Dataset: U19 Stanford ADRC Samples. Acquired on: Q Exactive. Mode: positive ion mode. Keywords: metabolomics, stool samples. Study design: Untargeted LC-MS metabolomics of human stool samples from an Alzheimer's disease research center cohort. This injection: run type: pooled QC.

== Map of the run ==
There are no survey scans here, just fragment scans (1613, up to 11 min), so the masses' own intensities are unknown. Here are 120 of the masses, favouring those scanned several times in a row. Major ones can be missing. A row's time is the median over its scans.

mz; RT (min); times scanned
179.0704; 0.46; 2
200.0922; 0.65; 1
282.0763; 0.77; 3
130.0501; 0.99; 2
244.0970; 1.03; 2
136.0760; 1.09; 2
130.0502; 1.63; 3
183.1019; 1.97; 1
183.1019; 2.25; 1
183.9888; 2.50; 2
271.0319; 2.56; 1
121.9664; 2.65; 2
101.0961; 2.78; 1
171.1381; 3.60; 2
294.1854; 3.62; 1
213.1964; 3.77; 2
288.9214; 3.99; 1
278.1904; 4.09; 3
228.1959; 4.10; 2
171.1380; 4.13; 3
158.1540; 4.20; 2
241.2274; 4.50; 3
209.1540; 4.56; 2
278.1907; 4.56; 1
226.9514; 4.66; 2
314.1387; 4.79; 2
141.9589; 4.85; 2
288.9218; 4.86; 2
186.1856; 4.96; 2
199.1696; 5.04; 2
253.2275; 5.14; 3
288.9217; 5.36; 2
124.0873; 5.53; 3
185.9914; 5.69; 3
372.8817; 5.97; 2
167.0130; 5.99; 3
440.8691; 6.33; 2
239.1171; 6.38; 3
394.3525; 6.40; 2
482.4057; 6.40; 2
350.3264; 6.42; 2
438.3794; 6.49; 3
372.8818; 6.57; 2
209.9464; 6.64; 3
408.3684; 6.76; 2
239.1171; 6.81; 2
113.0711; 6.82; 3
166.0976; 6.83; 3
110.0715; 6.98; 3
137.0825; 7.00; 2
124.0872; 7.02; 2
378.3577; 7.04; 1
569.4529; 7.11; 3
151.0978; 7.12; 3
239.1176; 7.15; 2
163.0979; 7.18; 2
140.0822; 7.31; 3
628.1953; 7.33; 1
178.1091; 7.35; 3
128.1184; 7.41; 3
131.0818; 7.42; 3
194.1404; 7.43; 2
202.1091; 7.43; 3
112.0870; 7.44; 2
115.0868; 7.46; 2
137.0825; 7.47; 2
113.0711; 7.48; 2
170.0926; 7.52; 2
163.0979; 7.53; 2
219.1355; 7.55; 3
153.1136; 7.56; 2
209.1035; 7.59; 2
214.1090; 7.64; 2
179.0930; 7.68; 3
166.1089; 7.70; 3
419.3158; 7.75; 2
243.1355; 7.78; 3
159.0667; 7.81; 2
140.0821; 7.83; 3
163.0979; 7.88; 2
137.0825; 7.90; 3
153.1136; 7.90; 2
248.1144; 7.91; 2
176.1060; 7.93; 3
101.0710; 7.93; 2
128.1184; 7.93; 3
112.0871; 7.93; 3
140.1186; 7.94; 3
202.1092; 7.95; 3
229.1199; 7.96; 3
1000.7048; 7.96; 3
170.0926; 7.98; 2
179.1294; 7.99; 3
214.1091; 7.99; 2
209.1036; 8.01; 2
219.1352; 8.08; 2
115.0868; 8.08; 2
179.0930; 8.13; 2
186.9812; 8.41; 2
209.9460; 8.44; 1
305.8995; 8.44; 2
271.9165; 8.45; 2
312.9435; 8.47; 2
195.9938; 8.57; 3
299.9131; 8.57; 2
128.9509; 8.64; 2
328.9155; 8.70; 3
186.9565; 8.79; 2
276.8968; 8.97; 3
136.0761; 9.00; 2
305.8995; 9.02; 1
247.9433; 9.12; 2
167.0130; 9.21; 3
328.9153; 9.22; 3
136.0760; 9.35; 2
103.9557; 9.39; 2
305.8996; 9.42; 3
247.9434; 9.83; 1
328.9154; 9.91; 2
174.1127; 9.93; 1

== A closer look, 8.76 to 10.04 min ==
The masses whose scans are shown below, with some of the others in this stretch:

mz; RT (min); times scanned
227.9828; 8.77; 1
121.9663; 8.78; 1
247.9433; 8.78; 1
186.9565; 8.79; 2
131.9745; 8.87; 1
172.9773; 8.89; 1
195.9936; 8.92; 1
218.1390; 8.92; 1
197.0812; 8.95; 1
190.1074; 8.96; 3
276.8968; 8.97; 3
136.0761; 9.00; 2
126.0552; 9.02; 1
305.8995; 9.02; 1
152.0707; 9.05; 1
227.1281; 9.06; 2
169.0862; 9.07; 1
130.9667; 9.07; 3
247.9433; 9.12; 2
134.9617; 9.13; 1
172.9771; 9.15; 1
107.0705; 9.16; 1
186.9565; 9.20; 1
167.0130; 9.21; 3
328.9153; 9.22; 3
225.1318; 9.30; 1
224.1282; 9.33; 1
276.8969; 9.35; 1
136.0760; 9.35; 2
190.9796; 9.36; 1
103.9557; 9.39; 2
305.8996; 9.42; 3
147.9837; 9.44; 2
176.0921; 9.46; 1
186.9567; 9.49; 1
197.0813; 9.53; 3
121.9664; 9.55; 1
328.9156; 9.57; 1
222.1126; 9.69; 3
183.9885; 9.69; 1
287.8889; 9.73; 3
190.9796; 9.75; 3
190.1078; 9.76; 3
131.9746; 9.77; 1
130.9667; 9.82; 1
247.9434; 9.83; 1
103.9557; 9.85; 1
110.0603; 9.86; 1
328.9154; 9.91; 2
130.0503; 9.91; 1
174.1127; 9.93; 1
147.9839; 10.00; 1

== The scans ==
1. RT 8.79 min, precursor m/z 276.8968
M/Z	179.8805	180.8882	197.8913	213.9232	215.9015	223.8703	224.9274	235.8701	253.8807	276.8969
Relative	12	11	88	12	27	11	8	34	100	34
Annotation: Likely inorganic or metal-containing ion. (p = 0.80)

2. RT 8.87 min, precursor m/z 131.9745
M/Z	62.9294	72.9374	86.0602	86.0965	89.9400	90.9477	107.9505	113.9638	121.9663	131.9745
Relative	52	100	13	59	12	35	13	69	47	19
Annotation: Reads as iron adduct ion (FeC2H6NO2+). (p = 0.97)

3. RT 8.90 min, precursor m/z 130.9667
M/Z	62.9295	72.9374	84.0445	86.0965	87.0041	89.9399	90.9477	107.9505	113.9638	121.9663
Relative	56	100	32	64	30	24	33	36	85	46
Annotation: Reads as iron adduct ion (FeC2H5NO2+). (p = 0.97)

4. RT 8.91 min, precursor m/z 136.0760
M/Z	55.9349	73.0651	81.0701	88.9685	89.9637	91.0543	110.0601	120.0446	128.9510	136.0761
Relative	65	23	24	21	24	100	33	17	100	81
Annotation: Composition C8H10NO+; not identified further.

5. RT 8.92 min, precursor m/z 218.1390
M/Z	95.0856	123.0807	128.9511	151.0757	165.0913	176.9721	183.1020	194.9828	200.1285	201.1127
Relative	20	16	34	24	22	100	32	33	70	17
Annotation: Composition C10H20NO4+; not identified further. (p = 0.94).
Assigned peaks:
  95.0856 C7H11+
  123.0807 C8H11O+
  151.0757 C9H11O2+
  165.0913 C10H13O2+ loss of 2 H2O + NH3
  183.1020 C10H15O3+ loss of H2O + NH3
  200.1285 C10H18NO3+ loss of H2O
  201.1127 C10H17O4+ loss of NH3

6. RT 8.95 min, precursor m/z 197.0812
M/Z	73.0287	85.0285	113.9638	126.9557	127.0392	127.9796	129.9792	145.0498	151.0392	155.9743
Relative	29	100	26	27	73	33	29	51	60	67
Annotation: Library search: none. No formula scored well. Mass differences fit C2H6O to 151.0392. Low-mass fragments fit 145.0498 C6H9O4+, 127.0392 C6H7O3+, 85.0285 C4H5O2+, 73.0287 C3H5O2+.

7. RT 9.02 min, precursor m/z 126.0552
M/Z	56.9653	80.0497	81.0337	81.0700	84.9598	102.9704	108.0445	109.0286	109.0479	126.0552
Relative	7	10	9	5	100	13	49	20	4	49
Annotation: Ion C6H8NO2+, likely [M+H]+ of C6H7NO2; structure open.

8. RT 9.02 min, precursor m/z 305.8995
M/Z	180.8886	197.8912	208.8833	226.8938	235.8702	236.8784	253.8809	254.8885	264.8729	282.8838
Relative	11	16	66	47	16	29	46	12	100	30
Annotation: Likely inorganic or metal-containing ion. (p = 0.80)

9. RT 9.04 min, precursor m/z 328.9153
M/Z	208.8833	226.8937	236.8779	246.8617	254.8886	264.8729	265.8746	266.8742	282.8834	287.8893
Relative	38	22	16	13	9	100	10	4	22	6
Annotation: Likely inorganic or metal-containing ion. (p = 0.80)

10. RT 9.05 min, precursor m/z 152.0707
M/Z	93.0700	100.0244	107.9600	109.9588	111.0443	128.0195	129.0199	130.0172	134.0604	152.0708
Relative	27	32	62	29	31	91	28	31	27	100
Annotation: Composition C8H10NO2+; not identified further. Much of the strong signal is not assigned to this ion.

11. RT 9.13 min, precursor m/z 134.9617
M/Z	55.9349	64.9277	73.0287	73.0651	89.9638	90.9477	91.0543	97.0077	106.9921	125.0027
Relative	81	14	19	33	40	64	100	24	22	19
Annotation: Reads as iron adduct ion (FeCH5NO3+). (p = 0.97)

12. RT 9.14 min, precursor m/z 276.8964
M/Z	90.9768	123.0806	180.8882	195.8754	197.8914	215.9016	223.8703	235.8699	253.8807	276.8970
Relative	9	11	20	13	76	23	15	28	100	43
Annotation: Likely inorganic or metal-containing ion. (p = 0.80)

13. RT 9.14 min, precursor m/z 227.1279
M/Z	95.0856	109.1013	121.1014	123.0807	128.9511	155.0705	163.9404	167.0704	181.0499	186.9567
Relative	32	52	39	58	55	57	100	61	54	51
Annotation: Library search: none. No formula scored well. Mass differences fit C5H8O4 to 95.0856. Low-mass fragments fit 155.0705 C8H11O3+, 123.0807 C8H11O+, 121.1014 C9H13+, 109.1013 C8H13+, 95.0856 C7H11+.

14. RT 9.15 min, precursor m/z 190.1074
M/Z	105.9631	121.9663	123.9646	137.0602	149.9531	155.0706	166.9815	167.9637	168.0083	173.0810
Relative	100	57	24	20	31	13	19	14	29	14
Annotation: Best ion formula, uncertain: C8H16NO4+. Much of the strong signal is not assigned to this ion.

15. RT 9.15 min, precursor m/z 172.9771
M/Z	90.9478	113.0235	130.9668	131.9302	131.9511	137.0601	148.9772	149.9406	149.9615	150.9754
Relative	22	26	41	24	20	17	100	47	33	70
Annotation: Likely inorganic or metal-containing ion. (p = 0.80)

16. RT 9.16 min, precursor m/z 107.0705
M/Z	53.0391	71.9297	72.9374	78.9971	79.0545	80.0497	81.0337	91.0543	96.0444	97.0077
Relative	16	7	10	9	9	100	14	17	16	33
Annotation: Ion C4H11O3+, likely [M+H]+ of C4H10O3; structure open. Much of the strong signal is not assigned to this ion.

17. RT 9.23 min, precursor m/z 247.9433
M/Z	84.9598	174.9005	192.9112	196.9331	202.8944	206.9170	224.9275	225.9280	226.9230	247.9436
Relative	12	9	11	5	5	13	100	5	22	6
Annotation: Likely inorganic or metal-containing ion. (p = 0.80)

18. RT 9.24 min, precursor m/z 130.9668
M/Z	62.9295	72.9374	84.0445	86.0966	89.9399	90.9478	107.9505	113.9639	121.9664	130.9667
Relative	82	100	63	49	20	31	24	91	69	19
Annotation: Reads as iron adduct ion (FeC2H5NO2+). (p = 0.97)

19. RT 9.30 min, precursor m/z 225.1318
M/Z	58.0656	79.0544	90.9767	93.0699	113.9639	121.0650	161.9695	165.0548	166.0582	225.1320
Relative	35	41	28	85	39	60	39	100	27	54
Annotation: Composition C12H18NO3+; not identified further. What was isolated is the M+1 isotope of that ion. (p = 0.96)

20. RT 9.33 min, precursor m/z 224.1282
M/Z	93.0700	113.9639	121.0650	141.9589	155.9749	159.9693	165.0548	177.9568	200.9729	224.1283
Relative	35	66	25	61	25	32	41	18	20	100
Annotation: Best ion formula, uncertain: C12H18NO3+. Much of the strong signal is not assigned to this ion.

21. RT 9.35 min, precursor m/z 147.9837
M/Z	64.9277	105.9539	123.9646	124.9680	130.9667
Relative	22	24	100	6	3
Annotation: Likely inorganic or metal-containing ion. (p = 0.80)

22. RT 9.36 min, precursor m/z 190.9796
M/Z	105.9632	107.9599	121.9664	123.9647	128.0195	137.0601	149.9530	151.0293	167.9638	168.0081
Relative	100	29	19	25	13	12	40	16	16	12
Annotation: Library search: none. No formula scored well.

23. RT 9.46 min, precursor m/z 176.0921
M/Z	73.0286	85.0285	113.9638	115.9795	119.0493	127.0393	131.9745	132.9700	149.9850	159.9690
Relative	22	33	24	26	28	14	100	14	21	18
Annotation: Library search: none. No formula scored well. Mass differences fit C3H9NO2 to 85.0285. Low-mass fragments fit 85.0285 C4H5O2+, 73.0286 C3H5O2+.

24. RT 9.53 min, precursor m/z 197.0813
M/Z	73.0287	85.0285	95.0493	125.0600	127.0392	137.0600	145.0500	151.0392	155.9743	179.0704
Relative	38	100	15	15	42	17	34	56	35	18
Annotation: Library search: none. Candidate ion formulas, none certain: C10H13O4+ 0.88. If right, neutral C10H12O4, [M+H]+. Assuming C10H13O4+: fragment formulas: 179.0704 C10H11O3+, 151.0392 C8H7O3+, 145.0500 C6H9O4+, 137.0600 C8H9O2+, 127.0392 C6H7O3+, 125.0600 C7H9O2+, 95.0493 C6H7O+, 85.0285 C4H5O2+, 73.0287 C3H5O2+. Mass differences fit H2O to 179.0704, C2H6O to 151.0392, C2H4O2 to 137.0600.

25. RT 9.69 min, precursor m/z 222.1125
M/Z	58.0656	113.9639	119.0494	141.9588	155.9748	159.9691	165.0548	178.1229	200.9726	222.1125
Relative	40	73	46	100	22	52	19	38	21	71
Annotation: Best ion formula, uncertain: C12H16NO3+. Much of the strong signal is not assigned to this ion.

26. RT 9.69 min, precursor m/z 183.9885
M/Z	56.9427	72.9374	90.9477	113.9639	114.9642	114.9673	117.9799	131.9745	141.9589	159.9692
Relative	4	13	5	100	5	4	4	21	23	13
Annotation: Likely inorganic or metal-containing ion. (p = 0.80)

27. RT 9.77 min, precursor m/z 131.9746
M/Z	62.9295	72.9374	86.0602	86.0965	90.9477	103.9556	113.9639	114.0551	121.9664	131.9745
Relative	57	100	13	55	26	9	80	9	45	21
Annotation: Reads as iron adduct ion (FeC2H6NO2+). (p = 0.97)

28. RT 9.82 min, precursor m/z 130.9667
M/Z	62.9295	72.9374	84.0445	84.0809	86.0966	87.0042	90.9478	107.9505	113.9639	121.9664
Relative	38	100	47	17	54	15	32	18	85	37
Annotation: Reads as iron adduct ion (FeC2H5NO2+). (p = 0.97)

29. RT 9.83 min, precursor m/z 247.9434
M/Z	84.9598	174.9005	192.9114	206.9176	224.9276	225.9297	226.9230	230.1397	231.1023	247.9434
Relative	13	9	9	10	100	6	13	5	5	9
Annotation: Likely inorganic or metal-containing ion. (p = 0.80)

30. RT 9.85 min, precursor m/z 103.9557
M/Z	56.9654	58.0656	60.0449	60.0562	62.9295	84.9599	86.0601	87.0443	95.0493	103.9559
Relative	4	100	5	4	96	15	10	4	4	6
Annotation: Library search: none. No formula scored well.

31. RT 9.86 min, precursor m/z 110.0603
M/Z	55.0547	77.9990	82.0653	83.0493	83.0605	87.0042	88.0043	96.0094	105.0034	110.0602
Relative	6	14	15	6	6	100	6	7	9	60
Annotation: Ion C6H8NO+, likely [M+H]+ of C6H7NO; structure open. Much of the strong signal is not assigned to this ion.

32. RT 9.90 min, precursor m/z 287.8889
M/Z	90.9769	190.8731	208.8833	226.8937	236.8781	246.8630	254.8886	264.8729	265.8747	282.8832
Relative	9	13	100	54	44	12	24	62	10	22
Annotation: Likely inorganic or metal-containing ion. (p = 0.80)

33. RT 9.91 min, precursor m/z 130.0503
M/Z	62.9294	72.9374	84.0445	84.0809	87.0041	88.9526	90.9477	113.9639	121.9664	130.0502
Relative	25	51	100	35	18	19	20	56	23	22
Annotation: Ion C5H8NO3+, likely [M+H]+ of C5H7NO3; structure open. Much of the strong signal is not assigned to this ion.

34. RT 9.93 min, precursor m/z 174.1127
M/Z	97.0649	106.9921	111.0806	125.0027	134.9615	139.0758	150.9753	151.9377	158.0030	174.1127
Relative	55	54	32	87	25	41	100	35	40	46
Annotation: Ion C8H16NO3+, likely [M+NH4]+ of C8H12O3; structure open. Much of the strong signal is not assigned to this ion.

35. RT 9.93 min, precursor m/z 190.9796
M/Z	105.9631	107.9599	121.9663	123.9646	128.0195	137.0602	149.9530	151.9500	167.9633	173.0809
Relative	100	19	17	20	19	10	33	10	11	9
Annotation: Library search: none. No formula scored well.

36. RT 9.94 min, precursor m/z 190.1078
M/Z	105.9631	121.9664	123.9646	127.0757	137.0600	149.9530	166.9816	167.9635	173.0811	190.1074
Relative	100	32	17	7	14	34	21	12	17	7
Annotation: Best ion formula, uncertain: C8H16NO4+. Much of the strong signal is not assigned to this ion.

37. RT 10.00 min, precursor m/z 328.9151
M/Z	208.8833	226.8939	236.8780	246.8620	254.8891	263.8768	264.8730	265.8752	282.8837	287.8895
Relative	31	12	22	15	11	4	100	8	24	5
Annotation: Likely inorganic or metal-containing ion. (p = 0.80)

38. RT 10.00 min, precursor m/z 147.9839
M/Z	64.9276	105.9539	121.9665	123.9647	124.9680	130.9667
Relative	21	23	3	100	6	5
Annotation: Likely inorganic or metal-containing ion. (p = 0.80)

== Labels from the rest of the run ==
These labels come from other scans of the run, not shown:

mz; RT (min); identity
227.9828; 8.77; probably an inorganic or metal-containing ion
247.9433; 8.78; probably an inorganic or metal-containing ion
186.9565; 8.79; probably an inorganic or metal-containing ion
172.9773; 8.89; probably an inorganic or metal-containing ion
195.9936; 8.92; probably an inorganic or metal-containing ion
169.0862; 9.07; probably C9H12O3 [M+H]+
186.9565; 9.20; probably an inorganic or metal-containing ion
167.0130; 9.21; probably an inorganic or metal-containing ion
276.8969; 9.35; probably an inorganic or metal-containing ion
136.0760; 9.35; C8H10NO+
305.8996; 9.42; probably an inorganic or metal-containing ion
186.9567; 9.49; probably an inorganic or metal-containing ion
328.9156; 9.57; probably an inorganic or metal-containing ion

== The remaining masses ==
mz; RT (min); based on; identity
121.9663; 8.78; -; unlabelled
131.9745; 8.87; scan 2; probably an iron adduct ion
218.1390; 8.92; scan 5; C10H20NO4+
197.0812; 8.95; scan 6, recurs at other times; unlabelled (perhaps background, or a peak's tail)
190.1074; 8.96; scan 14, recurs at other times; tentatively C8H16NO4+ (the spectrum may be mixed) (perhaps background, or a peak's tail)
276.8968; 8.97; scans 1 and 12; probably an inorganic or metal-containing ion
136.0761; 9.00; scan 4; probably C8H10NO+
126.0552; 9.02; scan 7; probably C6H7NO2 [M+H]+
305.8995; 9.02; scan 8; probably an inorganic or metal-containing ion
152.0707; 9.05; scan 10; probably C8H10NO2+ (the spectrum may be mixed)
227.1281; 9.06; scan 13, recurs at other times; unlabelled (perhaps background, or a peak's tail)
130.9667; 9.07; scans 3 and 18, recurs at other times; probably an iron adduct ion (perhaps background, or a peak's tail)
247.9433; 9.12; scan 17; probably an inorganic or metal-containing ion
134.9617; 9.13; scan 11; probably an iron adduct ion
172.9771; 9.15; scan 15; probably an inorganic or metal-containing ion
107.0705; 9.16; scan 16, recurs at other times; probably C4H10O3 [M+H]+ (the spectrum may be mixed) (perhaps background, or a peak's tail)
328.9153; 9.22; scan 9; probably an inorganic or metal-containing ion
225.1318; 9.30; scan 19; perhaps an isotope peak of C12H18NO3+
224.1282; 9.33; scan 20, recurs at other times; tentatively C12H18NO3+ (the spectrum may be mixed) (perhaps background, or a peak's tail)
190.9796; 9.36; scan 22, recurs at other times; unlabelled (perhaps background, or a peak's tail)
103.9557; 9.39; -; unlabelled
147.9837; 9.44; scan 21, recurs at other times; probably an inorganic or metal-containing ion (perhaps background, or a peak's tail)
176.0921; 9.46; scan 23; unlabelled
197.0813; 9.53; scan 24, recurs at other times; unlabelled (perhaps background, or a peak's tail)
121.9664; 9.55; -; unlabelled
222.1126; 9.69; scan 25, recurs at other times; tentatively C12H16NO3+ (the spectrum may be mixed) (perhaps background, or a peak's tail)
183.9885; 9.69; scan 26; probably an inorganic or metal-containing ion
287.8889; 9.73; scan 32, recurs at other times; probably an inorganic or metal-containing ion (perhaps background, or a peak's tail)
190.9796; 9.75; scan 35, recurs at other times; unlabelled (perhaps background, or a peak's tail)
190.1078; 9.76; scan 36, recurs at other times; tentatively C8H16NO4+ (the spectrum may be mixed) (perhaps background, or a peak's tail)
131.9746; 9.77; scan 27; probably an iron adduct ion
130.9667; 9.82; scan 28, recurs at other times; probably an iron adduct ion (perhaps background, or a peak's tail)
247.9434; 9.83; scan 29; probably an inorganic or metal-containing ion
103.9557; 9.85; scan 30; unlabelled
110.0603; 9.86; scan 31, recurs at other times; probably C6H7NO [M+H]+ (the spectrum may be mixed) (perhaps background, or a peak's tail)
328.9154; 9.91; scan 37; probably an inorganic or metal-containing ion
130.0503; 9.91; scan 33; probably C5H7NO3 [M+H]+ (the spectrum may be mixed)
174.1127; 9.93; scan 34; probably C8H12O3 [M+NH4]+ (the spectrum may be mixed)
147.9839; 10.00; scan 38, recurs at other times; probably an inorganic or metal-containing ion (perhaps background, or a peak's tail)